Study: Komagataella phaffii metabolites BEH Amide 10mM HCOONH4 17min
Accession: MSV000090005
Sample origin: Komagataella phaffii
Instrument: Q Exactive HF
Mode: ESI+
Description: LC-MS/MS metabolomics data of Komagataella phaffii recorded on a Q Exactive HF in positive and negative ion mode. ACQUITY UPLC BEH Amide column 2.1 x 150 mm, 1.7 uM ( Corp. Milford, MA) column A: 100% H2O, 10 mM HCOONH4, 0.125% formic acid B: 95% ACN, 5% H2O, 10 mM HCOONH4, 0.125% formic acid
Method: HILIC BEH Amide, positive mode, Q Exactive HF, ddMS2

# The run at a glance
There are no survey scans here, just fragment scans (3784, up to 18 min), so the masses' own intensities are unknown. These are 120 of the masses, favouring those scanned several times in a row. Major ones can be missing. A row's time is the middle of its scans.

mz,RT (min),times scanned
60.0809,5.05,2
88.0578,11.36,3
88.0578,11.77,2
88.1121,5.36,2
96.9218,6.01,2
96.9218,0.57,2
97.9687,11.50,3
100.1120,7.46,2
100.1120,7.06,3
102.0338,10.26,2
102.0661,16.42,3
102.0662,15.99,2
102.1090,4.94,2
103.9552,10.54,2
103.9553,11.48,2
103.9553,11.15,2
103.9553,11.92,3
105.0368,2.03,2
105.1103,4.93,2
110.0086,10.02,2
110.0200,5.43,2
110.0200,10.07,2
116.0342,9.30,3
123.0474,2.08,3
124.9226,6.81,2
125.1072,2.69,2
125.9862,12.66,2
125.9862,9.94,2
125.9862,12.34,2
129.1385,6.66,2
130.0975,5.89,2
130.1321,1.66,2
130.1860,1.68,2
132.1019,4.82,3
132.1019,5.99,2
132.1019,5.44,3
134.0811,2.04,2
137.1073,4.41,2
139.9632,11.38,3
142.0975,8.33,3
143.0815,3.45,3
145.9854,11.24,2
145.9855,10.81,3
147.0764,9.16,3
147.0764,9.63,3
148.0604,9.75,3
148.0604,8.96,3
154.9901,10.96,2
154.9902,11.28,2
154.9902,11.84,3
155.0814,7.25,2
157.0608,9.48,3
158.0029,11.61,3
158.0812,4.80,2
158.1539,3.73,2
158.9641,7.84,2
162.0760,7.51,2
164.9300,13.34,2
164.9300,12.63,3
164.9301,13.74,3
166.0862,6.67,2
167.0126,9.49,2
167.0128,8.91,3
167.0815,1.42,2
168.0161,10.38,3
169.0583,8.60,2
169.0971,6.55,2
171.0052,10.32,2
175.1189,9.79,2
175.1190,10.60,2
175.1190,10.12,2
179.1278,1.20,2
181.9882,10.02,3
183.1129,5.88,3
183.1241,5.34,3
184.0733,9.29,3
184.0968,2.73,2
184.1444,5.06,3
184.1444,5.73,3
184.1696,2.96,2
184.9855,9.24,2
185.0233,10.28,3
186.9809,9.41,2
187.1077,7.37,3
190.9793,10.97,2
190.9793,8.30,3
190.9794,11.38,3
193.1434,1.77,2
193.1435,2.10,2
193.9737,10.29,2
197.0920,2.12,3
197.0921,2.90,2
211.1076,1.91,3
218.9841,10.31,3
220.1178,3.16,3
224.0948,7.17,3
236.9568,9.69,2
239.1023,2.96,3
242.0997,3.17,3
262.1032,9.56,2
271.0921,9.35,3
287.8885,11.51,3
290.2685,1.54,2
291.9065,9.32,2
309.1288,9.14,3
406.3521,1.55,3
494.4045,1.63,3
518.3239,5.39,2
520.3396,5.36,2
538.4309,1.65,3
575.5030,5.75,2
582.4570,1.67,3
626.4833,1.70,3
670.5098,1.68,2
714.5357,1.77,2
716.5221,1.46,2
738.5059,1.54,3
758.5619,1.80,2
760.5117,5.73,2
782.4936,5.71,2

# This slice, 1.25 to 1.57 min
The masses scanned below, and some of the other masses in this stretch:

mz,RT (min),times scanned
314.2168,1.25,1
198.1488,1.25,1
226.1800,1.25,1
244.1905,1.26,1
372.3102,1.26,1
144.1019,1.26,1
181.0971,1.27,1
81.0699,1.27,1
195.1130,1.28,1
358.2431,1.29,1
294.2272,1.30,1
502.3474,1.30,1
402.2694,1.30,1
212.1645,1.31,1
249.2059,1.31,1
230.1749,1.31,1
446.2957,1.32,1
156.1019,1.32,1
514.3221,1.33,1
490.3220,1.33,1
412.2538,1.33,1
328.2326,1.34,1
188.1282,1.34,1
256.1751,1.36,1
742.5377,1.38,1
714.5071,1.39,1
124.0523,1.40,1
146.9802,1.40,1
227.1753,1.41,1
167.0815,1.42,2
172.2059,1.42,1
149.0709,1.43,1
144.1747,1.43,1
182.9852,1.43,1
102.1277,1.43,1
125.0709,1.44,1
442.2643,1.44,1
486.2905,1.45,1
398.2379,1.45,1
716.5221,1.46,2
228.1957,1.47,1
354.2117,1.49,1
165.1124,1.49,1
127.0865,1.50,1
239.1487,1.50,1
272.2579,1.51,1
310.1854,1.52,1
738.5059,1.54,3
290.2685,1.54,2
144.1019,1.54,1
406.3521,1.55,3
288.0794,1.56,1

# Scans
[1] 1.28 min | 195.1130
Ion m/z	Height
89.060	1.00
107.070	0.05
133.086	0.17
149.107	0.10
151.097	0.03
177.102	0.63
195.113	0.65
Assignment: Ion C10H15N2O2+, likely [M+H]+ of C10H14N2O2; structure open.
Peaks: 149.107 C9H13N2+ loss of CH2O2; 177.102 C10H13N2O+ loss of H2O; 195.113 C10H15N2O2+ precursor

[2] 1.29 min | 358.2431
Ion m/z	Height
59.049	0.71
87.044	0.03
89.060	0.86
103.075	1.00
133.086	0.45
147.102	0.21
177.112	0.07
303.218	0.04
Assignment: [M+NH4]+ of C15H32O8, probably COCCOCCOCCOCCOCCOCCOCCO.
Peaks: 59.049 C3H7O+; 89.060 C4H9O2+; 103.075 C5H11O2+ from *CCOCCOC; 133.086 C6H13O3+; 147.102 C7H15O3+ from *CCOCCOCCOC; 177.112 C8H17O4+
Ranked candidates for C15H32O8 [M+NH4]+: COCCOCCOCCOCCOCCOCCOCCO (0.79); something else (0.21)

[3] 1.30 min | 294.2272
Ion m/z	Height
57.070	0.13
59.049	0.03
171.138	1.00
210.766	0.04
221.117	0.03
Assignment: Composition C14H32NO5+; not identified further. Much of the strong signal is not assigned to this ion.

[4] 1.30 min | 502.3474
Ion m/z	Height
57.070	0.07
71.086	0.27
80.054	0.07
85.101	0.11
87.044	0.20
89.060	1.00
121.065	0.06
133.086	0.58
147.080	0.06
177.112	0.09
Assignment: Small ions: 133.086 C6H13O3+, 121.065 C8H9O+, 89.060 C4H9O2+, 87.044 C4H7O2+, 85.101 C6H13+, 71.086 C5H11+, 57.070 C4H9+. Possible markers: 133.086 (polyethylene glycol unit), 89.060 (polyethylene glycol unit).

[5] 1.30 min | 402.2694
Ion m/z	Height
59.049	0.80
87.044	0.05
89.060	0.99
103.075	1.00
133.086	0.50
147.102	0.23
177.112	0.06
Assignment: Tentatively COCCOCCOCCOCCOCCOCCOCCOCCO (C17H36O9, [M+NH4]+). Likely class: Organooxygen compounds.
Peaks: 59.049 C3H7O+; 87.044 C4H7O2+; 89.060 C4H9O2+; 103.075 C5H11O2+; 133.086 C6H13O3+; 147.102 C7H15O3+; 177.112 C8H17O4+
Ranked candidates for C17H36O9 [M+NH4]+: COCCOCCOCCOCCOCCOCCOCCOCCO (0.70); something else (0.30)

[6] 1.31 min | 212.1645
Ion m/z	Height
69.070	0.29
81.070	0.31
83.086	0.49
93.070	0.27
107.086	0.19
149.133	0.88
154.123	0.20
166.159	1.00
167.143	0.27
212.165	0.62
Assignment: Composition C12H22NO2+; not identified further.
Peaks: 69.070 C5H9+ loss of C7H13NO2; 81.070 C6H9+ loss of C6H13NO2; 83.086 C6H11+ loss of C6H11NO2; 93.070 C7H9+ loss of C5H13NO2; 107.086 C8H11+ loss of C4H11NO2; 149.133 C11H17+ loss of CH5NO2; 154.123 C9H16NO+ loss of C3H6O; 166.159 C11H20N+ loss of CH2O2; 167.143 C11H19O+ loss of CH3NO; 212.165 C12H22NO2+ precursor

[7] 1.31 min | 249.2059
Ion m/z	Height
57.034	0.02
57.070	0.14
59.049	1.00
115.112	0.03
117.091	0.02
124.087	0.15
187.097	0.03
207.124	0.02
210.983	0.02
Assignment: Ion C13H29O4+, likely [M+H]+ of C13H28O4; structure open. Likely class: Organooxygen compounds.
Peaks: 57.070 C4H9+ loss of C9H20O4; 59.049 C3H7O+ loss of C10H22O3
Ranked candidates for C13H28O4 [M+H]+: Tri(propylene glycol) butyl ether, CCCCOCC(C)OCC(C)OCC(C)O (0.11); 2-[2-(2-butoxypropoxy)propoxy]propan-1-ol, CCCCOC(C)COC(C)COC(C)CO (0.04); 3-[3-(3-butoxypropoxy)propoxy]propan-1-ol, CCCCOCCCOCCCOCCCO (0.03); something else (0.82)

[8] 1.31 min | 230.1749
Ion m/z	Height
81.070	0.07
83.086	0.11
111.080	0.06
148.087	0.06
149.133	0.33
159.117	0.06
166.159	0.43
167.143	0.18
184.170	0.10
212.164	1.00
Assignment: Ion C12H24NO3+, likely [M+H]+ of C12H23NO3; structure open. Likely class: Fatty Acyls.
Peaks: 81.070 C6H9+ loss of C6H15NO3; 83.086 C6H11+ loss of C6H13NO3; 111.080 C7H11O+ loss of C5H13NO2; 149.133 C11H17+; 159.117 C12H15+; 166.159 C11H20N+ loss of CH2O2 + H2O; 167.143 C11H19O+ loss of CH5NO2; 184.170 C11H22NO+ loss of CH2O2; 212.164 C12H22NO2+ loss of H2O
Ranked candidates for C12H23NO3 [M+H]+: 12-amino-12-oxododecanoic acid, NC(=O)CCCCCCCCCCC(=O)O (in silico) (0.21); something else (0.79)

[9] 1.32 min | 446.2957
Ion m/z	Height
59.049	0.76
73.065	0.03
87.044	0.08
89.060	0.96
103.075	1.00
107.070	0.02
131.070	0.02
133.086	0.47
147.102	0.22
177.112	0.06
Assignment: [M+NH4]+ of C19H40O10, probably nonaethylene glycol monomethyl ether, COCCOCCOCCOCCOCCOCCOCCOCCOCCO. Likely class: Organooxygen compounds.
Peaks: 59.049 C3H7O+; 87.044 C4H7O2+; 89.060 C4H9O2+; 103.075 C5H11O2+ from *CCOCCOC; 133.086 C6H13O3+; 147.102 C7H15O3+ from *CCOCCOCCOC; 177.112 C8H17O4+
Ranked candidates for C19H40O10 [M+NH4]+: nonaethylene glycol monomethyl ether, COCCOCCOCCOCCOCCOCCOCCOCCOCCO (0.74); something else (0.26)

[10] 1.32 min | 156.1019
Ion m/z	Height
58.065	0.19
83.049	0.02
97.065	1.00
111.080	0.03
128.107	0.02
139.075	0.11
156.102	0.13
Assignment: Tentatively Bemegride, CCC1(C)CC(=O)NC(=O)C1 (C8H13NO2, [M+H]+).
Peaks: 58.065 C3H8N+ loss of C5H6O2; 97.065 C6H9O+ loss of C2H5NO; 139.075 C8H11O2+ loss of NH3; 156.102 C8H14NO2+ precursor
Ranked candidates for C8H13NO2 [M+H]+: Bemegride, CCC1(C)CC(=O)NC(=O)C1 (0.59); 4-propan-2-ylpiperidine-2,6-dione, CC(C)C1CC(=O)NC(=O)C1 (0.07); 3-ethyl-4-methylpiperidine-2,6-dione, CCC1C(=O)NC(=O)CC1C (0.04); 4,4-dimethylazepane-2,7-dione, CC1(C)CCC(=O)NC(=O)C1 (0.03); something else (0.27)

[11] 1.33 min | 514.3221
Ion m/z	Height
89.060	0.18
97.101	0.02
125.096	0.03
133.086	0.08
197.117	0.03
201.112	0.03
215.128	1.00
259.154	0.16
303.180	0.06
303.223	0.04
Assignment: Ion C23H48NO11+, likely [M+NH4]+ of C23H44O11; structure open.
Peaks: 89.060 C4H9O2+; 133.086 C6H13O3+; 215.128 C11H19O4+; 259.154 C13H23O5+
Ranked candidates for C23H44O11 [M+NH4]+: O=C(O)CCCCCCCC(=O)OCCOCCOCCOCCOCCOCCOCCO (in silico) (0.15); O=C(CCCCCCCC(=O)OCCOCCOCCOCCO)OCCOCCOCCO (in silico) (0.07); something else (0.78)

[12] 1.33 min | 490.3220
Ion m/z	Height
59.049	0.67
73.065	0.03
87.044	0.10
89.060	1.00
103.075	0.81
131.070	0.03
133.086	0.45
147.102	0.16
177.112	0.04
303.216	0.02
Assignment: [M+NH4]+ of C21H44O11, probably COCCOCCOCCOCCOCCOCCOCCOCCOCCOCCO. Likely class: Organooxygen compounds.
Peaks: 59.049 C3H7O+; 87.044 C4H7O2+; 89.060 C4H9O2+; 103.075 C5H11O2+ from *CCOCCOC; 133.086 C6H13O3+; 147.102 C7H15O3+ from *CCOCCOCCOC; 177.112 C8H17O4+
Ranked candidates for C21H44O11 [M+NH4]+: COCCOCCOCCOCCOCCOCCOCCOCCOCCOCCO (0.73); something else (0.27)

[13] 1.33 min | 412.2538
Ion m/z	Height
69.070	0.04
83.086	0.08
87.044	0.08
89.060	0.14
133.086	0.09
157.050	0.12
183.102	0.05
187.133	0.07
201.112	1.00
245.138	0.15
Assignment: Ion C18H38NO9+, likely [M+NH4]+ of C18H34O9; structure open.
Peaks: 69.070 C5H9+; 83.086 C6H11+; 87.044 C4H7O2+; 89.060 C4H9O2+; 133.086 C6H13O3+; 157.050 C7H9O4+; 183.102 C10H15O3+; 187.133 C10H19O3+; 201.112 C10H17O4+
Ranked candidates for C18H34O9 [M+NH4]+: O=C(O)CCCCCCC(=O)OCCOCCOCCOCCOCCO (in silico) (0.20); something else (0.80)

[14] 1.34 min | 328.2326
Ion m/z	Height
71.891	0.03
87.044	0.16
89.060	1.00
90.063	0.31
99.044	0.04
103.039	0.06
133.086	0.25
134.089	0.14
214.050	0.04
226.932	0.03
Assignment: Small ions: 103.039 C4H7O3+, 89.060 C4H9O2+, 87.044 C4H7O2+. Possible markers: 89.060 (polyethylene glycol unit).

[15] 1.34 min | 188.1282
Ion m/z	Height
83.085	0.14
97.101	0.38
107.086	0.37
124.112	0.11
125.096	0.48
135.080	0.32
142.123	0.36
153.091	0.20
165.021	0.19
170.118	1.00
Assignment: Tentatively 9-amino-9-oxononanoic acid, NC(=O)CCCCCCCC(=O)O (C9H17NO3, [M+H]+). Likely class: Fatty Acyls.
Peaks: 83.085 C6H11+ loss of C3H7NO3; 97.101 C7H13+ loss of C2H5NO3; 107.086 C8H11+; 124.112 C8H14N+ loss of CH2O2 + H2O; 125.096 C8H13O+ loss of CH5NO2; 135.080 C9H11O+ loss of 2 H2O + NH3; 142.123 C8H16NO+ loss of CH2O2; 153.091 C9H13O2+ loss of H2O + NH3; 170.118 C9H16NO2+ loss of H2O
Ranked candidates for C9H17NO3 [M+H]+: 9-amino-9-oxononanoic acid, NC(=O)CCCCCCCC(=O)O (0.52); 8-amino-7-oxononanoic acid, CC(N)C(=O)CCCCCC(=O)O (0.07); 8-amino-2-methyl-8-oxooctanoic acid, CC(CCCCCC(N)=O)C(=O)O (0.05); something else (0.36)

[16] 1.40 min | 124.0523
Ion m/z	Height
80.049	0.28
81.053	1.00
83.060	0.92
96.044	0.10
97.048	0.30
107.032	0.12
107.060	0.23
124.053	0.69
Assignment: Small ions: 96.044 C5H6NO+, 80.049 C5H6N+.

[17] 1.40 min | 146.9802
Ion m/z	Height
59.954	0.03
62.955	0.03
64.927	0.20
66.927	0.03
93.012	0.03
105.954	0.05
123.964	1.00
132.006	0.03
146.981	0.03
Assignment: Probably not a sample metabolite as such: magnesium adduct ion, MgC2H4N2O2Cl+.

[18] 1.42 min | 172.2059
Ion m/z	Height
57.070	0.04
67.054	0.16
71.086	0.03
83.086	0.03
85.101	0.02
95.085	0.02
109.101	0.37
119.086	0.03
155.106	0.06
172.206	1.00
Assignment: Composition C11H26N+; not identified further.

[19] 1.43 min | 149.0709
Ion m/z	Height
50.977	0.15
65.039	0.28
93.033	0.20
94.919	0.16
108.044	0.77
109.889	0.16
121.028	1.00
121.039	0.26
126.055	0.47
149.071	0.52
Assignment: Composition C8H9N2O+; not identified further. Another ion of the same compound would help confirm this.

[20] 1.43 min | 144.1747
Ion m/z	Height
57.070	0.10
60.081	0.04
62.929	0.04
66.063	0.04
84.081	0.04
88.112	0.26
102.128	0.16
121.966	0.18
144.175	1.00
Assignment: Ion C9H22N+, likely [M+H]+ of C9H21N; structure open. Likely class: Organonitrogen compounds.
Peaks: 57.070 C4H9+ loss of C5H13N; 60.081 C3H10N+ loss of C6H12; 88.112 C5H14N+ loss of C4H8; 102.128 C6H16N+ loss of C3H6; 144.175 C9H22N+ precursor
Ranked candidates for C9H21N [M+H]+: Tripropylamine, CCCN(CCC)CCC (0.09); N-ethyl-N-propylbutan-1-amine, CCCCN(CC)CCC (in silico) (0.05); something else (0.86)

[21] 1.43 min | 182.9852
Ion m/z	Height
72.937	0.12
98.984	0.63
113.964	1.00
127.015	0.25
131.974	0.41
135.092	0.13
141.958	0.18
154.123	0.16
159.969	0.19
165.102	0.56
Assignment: Reads as inorganic or metal-containing ion.

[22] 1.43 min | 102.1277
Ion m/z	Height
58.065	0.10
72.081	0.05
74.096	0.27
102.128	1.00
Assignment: Ion C6H16N+, likely [M+H]+ of C6H15N; structure open. Likely class: Organonitrogen compounds.
Peaks: 58.065 C3H8N+ loss of C3H8; 72.081 C4H10N+ loss of C2H6; 74.096 C4H12N+ loss of C2H4; 102.128 C6H16N+ precursor
Ranked candidates for C6H15N [M+H]+: Triethylamine, CCN(CC)CC (0.23); something else (0.77)

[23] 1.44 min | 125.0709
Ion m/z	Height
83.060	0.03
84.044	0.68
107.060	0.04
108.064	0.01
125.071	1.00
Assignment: Composition C6H9N2O+; not identified further.
Peaks: 83.060 C4H7N2+ loss of C2H2O; 84.044 C4H6NO+ loss of C2H3N; 107.060 C6H7N2+ loss of H2O; 125.071 C6H9N2O+ precursor

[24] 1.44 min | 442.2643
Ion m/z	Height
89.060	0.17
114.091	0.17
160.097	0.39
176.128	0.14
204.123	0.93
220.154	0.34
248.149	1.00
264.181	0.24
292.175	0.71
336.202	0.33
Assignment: Ion C19H40NO10+, likely [M+H]+ of C19H39NO10; structure open.
Peaks: 89.060 C4H9O2+; 114.091 C6H12NO+; 160.097 C7H14NO3+; 176.128 C8H18NO3+; 204.123 C9H18NO4+; 220.154 C10H22NO4+; 248.149 C11H22NO5+ loss of C8H18O5; 264.181 C12H26NO5+ loss of C7H14O5; 292.175 C13H26NO6+ loss of C6H14O4; 336.202 C15H30NO7+ loss of C4H10O3
Ranked candidates for C19H39NO10 [M+H]+: O=CN(CCOCCOCCOCCO)CCOCCOCCOCCOCCO (in silico) (0.19); something else (0.81)

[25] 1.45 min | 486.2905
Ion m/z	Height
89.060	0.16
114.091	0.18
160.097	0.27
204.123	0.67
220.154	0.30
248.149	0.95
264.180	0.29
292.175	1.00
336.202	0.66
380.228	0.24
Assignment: Ion formula probably C21H44NO11+.
Peaks: 89.060 C4H9O2+; 114.091 C6H12NO+; 160.097 C7H14NO3+; 204.123 C9H18NO4+; 220.154 C10H22NO4+; 248.149 C11H22NO5+; 264.180 C12H26NO5+; 292.175 C13H26NO6+ loss of C8H18O5; 336.202 C15H30NO7+ loss of C6H14O4; 380.228 C17H34NO8+ loss of C4H10O3
Ranked candidates for C21H43NO11 [M+H]+: O=CN(CCOCCOCCOCCOCCO)CCOCCOCCOCCOCCO (in silico) (0.10); O=CN(CCOCCOCCOCCO)CCOCCOCCOCCOCCOCCO (in silico) (0.03); something else (0.87)

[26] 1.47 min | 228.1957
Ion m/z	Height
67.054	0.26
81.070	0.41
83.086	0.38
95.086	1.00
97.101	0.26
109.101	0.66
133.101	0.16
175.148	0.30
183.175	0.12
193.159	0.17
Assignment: Composition C13H26NO2+; not identified further.
Peaks: 67.054 C5H7+ loss of C8H19NO2; 81.070 C6H9+ loss of C7H17NO2; 83.086 C6H11+ loss of C7H15NO2; 95.086 C7H11+ loss of C6H15NO2; 97.101 C7H13+ loss of C6H13NO2; 109.101 C8H13+ loss of C5H13NO2; 133.101 C10H13+; 175.148 C13H19+ loss of 2 H2O + NH3; 183.175 C12H23O+ loss of CH3NO; 193.159 C13H21O+ loss of H2O + NH3

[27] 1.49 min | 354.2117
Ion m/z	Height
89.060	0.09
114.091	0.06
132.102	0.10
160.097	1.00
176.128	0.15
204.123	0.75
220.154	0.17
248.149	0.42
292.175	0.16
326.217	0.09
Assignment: Ion C15H32NO8+, likely [M+H]+ of C15H31NO8; structure open.
Peaks: 89.060 C4H9O2+; 114.091 C6H12NO+; 132.102 C6H14NO2+; 160.097 C7H14NO3+ loss of C8H18O5; 176.128 C8H18NO3+ loss of C7H14O5; 204.123 C9H18NO4+ loss of C6H14O4; 220.154 C10H22NO4+ loss of C5H10O4; 248.149 C11H22NO5+ loss of C4H10O3; 292.175 C13H26NO6+ loss of C2H6O2; 326.217 C14H32NO7+ loss of CO

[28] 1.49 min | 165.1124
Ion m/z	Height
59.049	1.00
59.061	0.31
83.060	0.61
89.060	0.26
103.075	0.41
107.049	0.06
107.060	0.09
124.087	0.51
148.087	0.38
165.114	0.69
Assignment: Composition C7H17O4+; not identified further.

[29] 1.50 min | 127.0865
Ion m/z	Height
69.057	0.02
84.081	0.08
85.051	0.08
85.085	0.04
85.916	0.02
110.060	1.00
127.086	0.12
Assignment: Composition C6H11N2O+; not identified further.
Peaks: 84.081 C5H10N+ loss of HNCO; 110.060 C6H8NO+ loss of NH3; 127.086 C6H11N2O+ precursor

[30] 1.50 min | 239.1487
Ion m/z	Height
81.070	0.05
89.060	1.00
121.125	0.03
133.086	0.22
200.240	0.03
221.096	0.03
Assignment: [M+H]+ of C10H22O6; probably pentaethylene glycol, OCCOCCOCCOCCOCCO or a near isomer. Likely class: Organooxygen compounds.
Peaks: 81.070 C6H9+; 89.060 C4H9O2+ loss of C6H14O4; 133.086 C6H13O3+ loss of C4H10O3
Ranked candidates for C10H22O6 [M+H]+: pentaethylene glycol, OCCOCCOCCOCCOCCO (0.44); something else (0.56)

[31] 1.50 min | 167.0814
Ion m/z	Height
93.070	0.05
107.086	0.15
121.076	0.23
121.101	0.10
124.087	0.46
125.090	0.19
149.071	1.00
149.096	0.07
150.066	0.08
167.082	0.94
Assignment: Ion C8H11N2O2+, likely [M+H]+ of C8H10N2O2; structure open.
Peaks: 93.070 C7H9+ loss of CH2N2O2; 121.076 C7H9N2+ loss of CH2O2; 149.071 C8H9N2O+ loss of H2O; 167.082 C8H11N2O2+ precursor
Ranked candidates for C8H10N2O2 [M+H]+: 4-amino-2,6-dimethylpyridine-3-carboxylic acid, Cc1cc(N)c(C(=O)O)c(C)n1 (0.16); 3-(hydroxymethyl)-5,6-dimethylpyrazine-2-carbaldehyde, Cc1nc(C=O)c(CO)nc1C (0.05); something else (0.79)

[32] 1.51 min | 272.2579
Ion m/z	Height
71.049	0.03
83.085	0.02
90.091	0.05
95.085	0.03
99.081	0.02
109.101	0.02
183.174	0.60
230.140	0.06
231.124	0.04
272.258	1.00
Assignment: Composition C16H34NO2+; not identified further.
Peaks: 71.049 C4H7O+; 90.091 C4H12NO+ loss of C12H22O; 95.085 C7H11+; 109.101 C8H13+; 183.174 C12H23O+ loss of C4H11NO; 272.258 C16H34NO2+ precursor

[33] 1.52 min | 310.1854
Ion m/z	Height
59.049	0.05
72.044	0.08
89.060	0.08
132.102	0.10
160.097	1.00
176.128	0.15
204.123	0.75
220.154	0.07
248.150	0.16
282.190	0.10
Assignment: Ion C13H28NO7+, likely [M+H]+ of C13H27NO7; structure open.
Peaks: 59.049 C3H7O+; 72.044 C3H6NO+; 89.060 C4H9O2+; 132.102 C6H14NO2+ loss of C7H14O5; 160.097 C7H14NO3+ loss of C6H14O4; 176.128 C8H18NO3+ loss of C5H10O4; 204.123 C9H18NO4+ loss of C4H10O3; 220.154 C10H22NO4+ loss of C3H6O3; 248.150 C11H22NO5+ loss of C2H6O2
Ranked candidates for C13H27NO7 [M+H]+: O=CN(CCOCCOCCO)CCOCCOCCO (in silico) (0.16); CNC(=O)COCCOCCOCCOCCOCCO (0.05); something else (0.79)

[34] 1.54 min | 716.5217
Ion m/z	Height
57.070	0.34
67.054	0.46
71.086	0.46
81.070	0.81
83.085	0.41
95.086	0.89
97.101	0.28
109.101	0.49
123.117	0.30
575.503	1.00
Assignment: Composition C39H75NO8P+; not identified further.
Peaks: 57.070 C4H9+; 67.054 C5H7+; 71.086 C5H11+; 81.070 C6H9+; 83.085 C6H11+; 95.086 C7H11+; 97.101 C7H13+; 109.101 C8H13+; 123.117 C9H15+; 575.503 C37H67O4+ loss of C2H8NO4P

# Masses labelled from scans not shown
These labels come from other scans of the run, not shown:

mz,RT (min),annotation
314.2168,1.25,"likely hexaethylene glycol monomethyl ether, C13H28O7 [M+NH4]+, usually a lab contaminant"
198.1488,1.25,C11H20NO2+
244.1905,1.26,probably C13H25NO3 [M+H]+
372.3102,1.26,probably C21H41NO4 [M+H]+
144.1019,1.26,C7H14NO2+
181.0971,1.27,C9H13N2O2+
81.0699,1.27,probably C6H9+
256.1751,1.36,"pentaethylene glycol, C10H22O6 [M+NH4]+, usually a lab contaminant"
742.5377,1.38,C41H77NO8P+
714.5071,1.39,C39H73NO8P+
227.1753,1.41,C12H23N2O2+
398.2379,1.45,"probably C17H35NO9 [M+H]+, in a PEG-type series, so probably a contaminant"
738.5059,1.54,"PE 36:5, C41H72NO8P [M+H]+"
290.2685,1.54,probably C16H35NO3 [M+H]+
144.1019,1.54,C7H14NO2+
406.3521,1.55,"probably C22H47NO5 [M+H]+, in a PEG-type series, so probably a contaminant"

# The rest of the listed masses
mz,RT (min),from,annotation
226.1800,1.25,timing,probably [M+H-H2O]+ of the molecule that gives 244.1905 (C13H25NO3)
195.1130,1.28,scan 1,probably C10H14N2O2 [M+H]+
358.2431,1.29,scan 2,"likely COCCOCCOCCOCCOCCOCCOCCO, C15H32O8 [M+NH4]+, usually a lab contaminant"
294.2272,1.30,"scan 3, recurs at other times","probably C14H32NO5+ (the spectrum may be mixed) (perhaps background, or a peak's tail)"
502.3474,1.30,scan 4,unlabelled
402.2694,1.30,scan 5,"tentatively COCCOCCOCCOCCOCCOCCOCCOCCO, C17H36O9 [M+NH4]+, usually a lab contaminant"
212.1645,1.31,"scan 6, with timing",probably [M+H-H2O]+ of the molecule that gives 230.1749 (C12H23NO3)
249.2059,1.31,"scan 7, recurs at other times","probably C13H28O4 [M+H]+ (perhaps background, or a peak's tail)"
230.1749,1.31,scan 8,probably C12H23NO3 [M+H]+
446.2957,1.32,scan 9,"likely nonaethylene glycol monomethyl ether, C19H40O10 [M+NH4]+, usually a lab contaminant"
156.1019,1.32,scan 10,"tentatively Bemegride, C8H13NO2 [M+H]+"
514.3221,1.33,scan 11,probably C23H44O11 [M+NH4]+
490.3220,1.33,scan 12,"likely COCCOCCOCCOCCOCCOCCOCCOCCOCCOCCO, C21H44O11 [M+NH4]+, usually a lab contaminant"
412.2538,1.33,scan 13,probably C18H34O9 [M+NH4]+
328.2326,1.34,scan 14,unlabelled
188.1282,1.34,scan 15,"tentatively 9-amino-9-oxononanoic acid, C9H17NO3 [M+H]+"
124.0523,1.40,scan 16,unlabelled
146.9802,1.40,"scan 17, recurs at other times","probably a magnesium adduct ion (perhaps background, or a peak's tail)"
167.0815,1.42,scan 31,probably C8H10N2O2 [M+H]+
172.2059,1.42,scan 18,probably C11H26N+
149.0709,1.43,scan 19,probably C8H9N2O+
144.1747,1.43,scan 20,probably C9H21N [M+H]+
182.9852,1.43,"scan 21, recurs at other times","probably an inorganic or metal-containing ion (perhaps background, or a peak's tail)"
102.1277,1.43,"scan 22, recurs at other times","probably C6H15N [M+H]+ (perhaps background, or a peak's tail)"
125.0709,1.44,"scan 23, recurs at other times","C6H9N2O+ (perhaps background, or a peak's tail)"
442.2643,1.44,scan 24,"probably C19H39NO10 [M+H]+, in a PEG-type series, so probably a contaminant"
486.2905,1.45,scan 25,"tentatively C21H44NO11+, in a PEG-type series, so probably a contaminant"
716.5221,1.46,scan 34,C39H75NO8P+
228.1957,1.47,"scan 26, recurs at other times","C13H26NO2+ (perhaps background, or a peak's tail)"
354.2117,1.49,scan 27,"probably C15H31NO8 [M+H]+, in a PEG-type series, so probably a contaminant"
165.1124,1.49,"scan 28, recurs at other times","probably C7H17O4+ (perhaps background, or a peak's tail)"
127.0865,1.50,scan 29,C6H11N2O+
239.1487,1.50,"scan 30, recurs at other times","likely pentaethylene glycol or an isomer, C10H22O6 [M+H]+, usually a lab contaminant (perhaps background, or a peak's tail)"
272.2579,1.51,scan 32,C16H34NO2+
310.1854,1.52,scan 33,"probably C13H27NO7 [M+H]+, in a PEG-type series, so probably a contaminant"
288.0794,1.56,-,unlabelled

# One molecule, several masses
- At 1.26 min, 2 masses probably come from one molecule, C13H25NO3: 244.1905 [M+H]+ and 226.1800 [M+H-H2O]+.
- At 1.31 min, 2 masses probably come from one molecule, C12H23NO3: 230.1749 [M+H]+ and 212.1645 [M+H-H2O]+.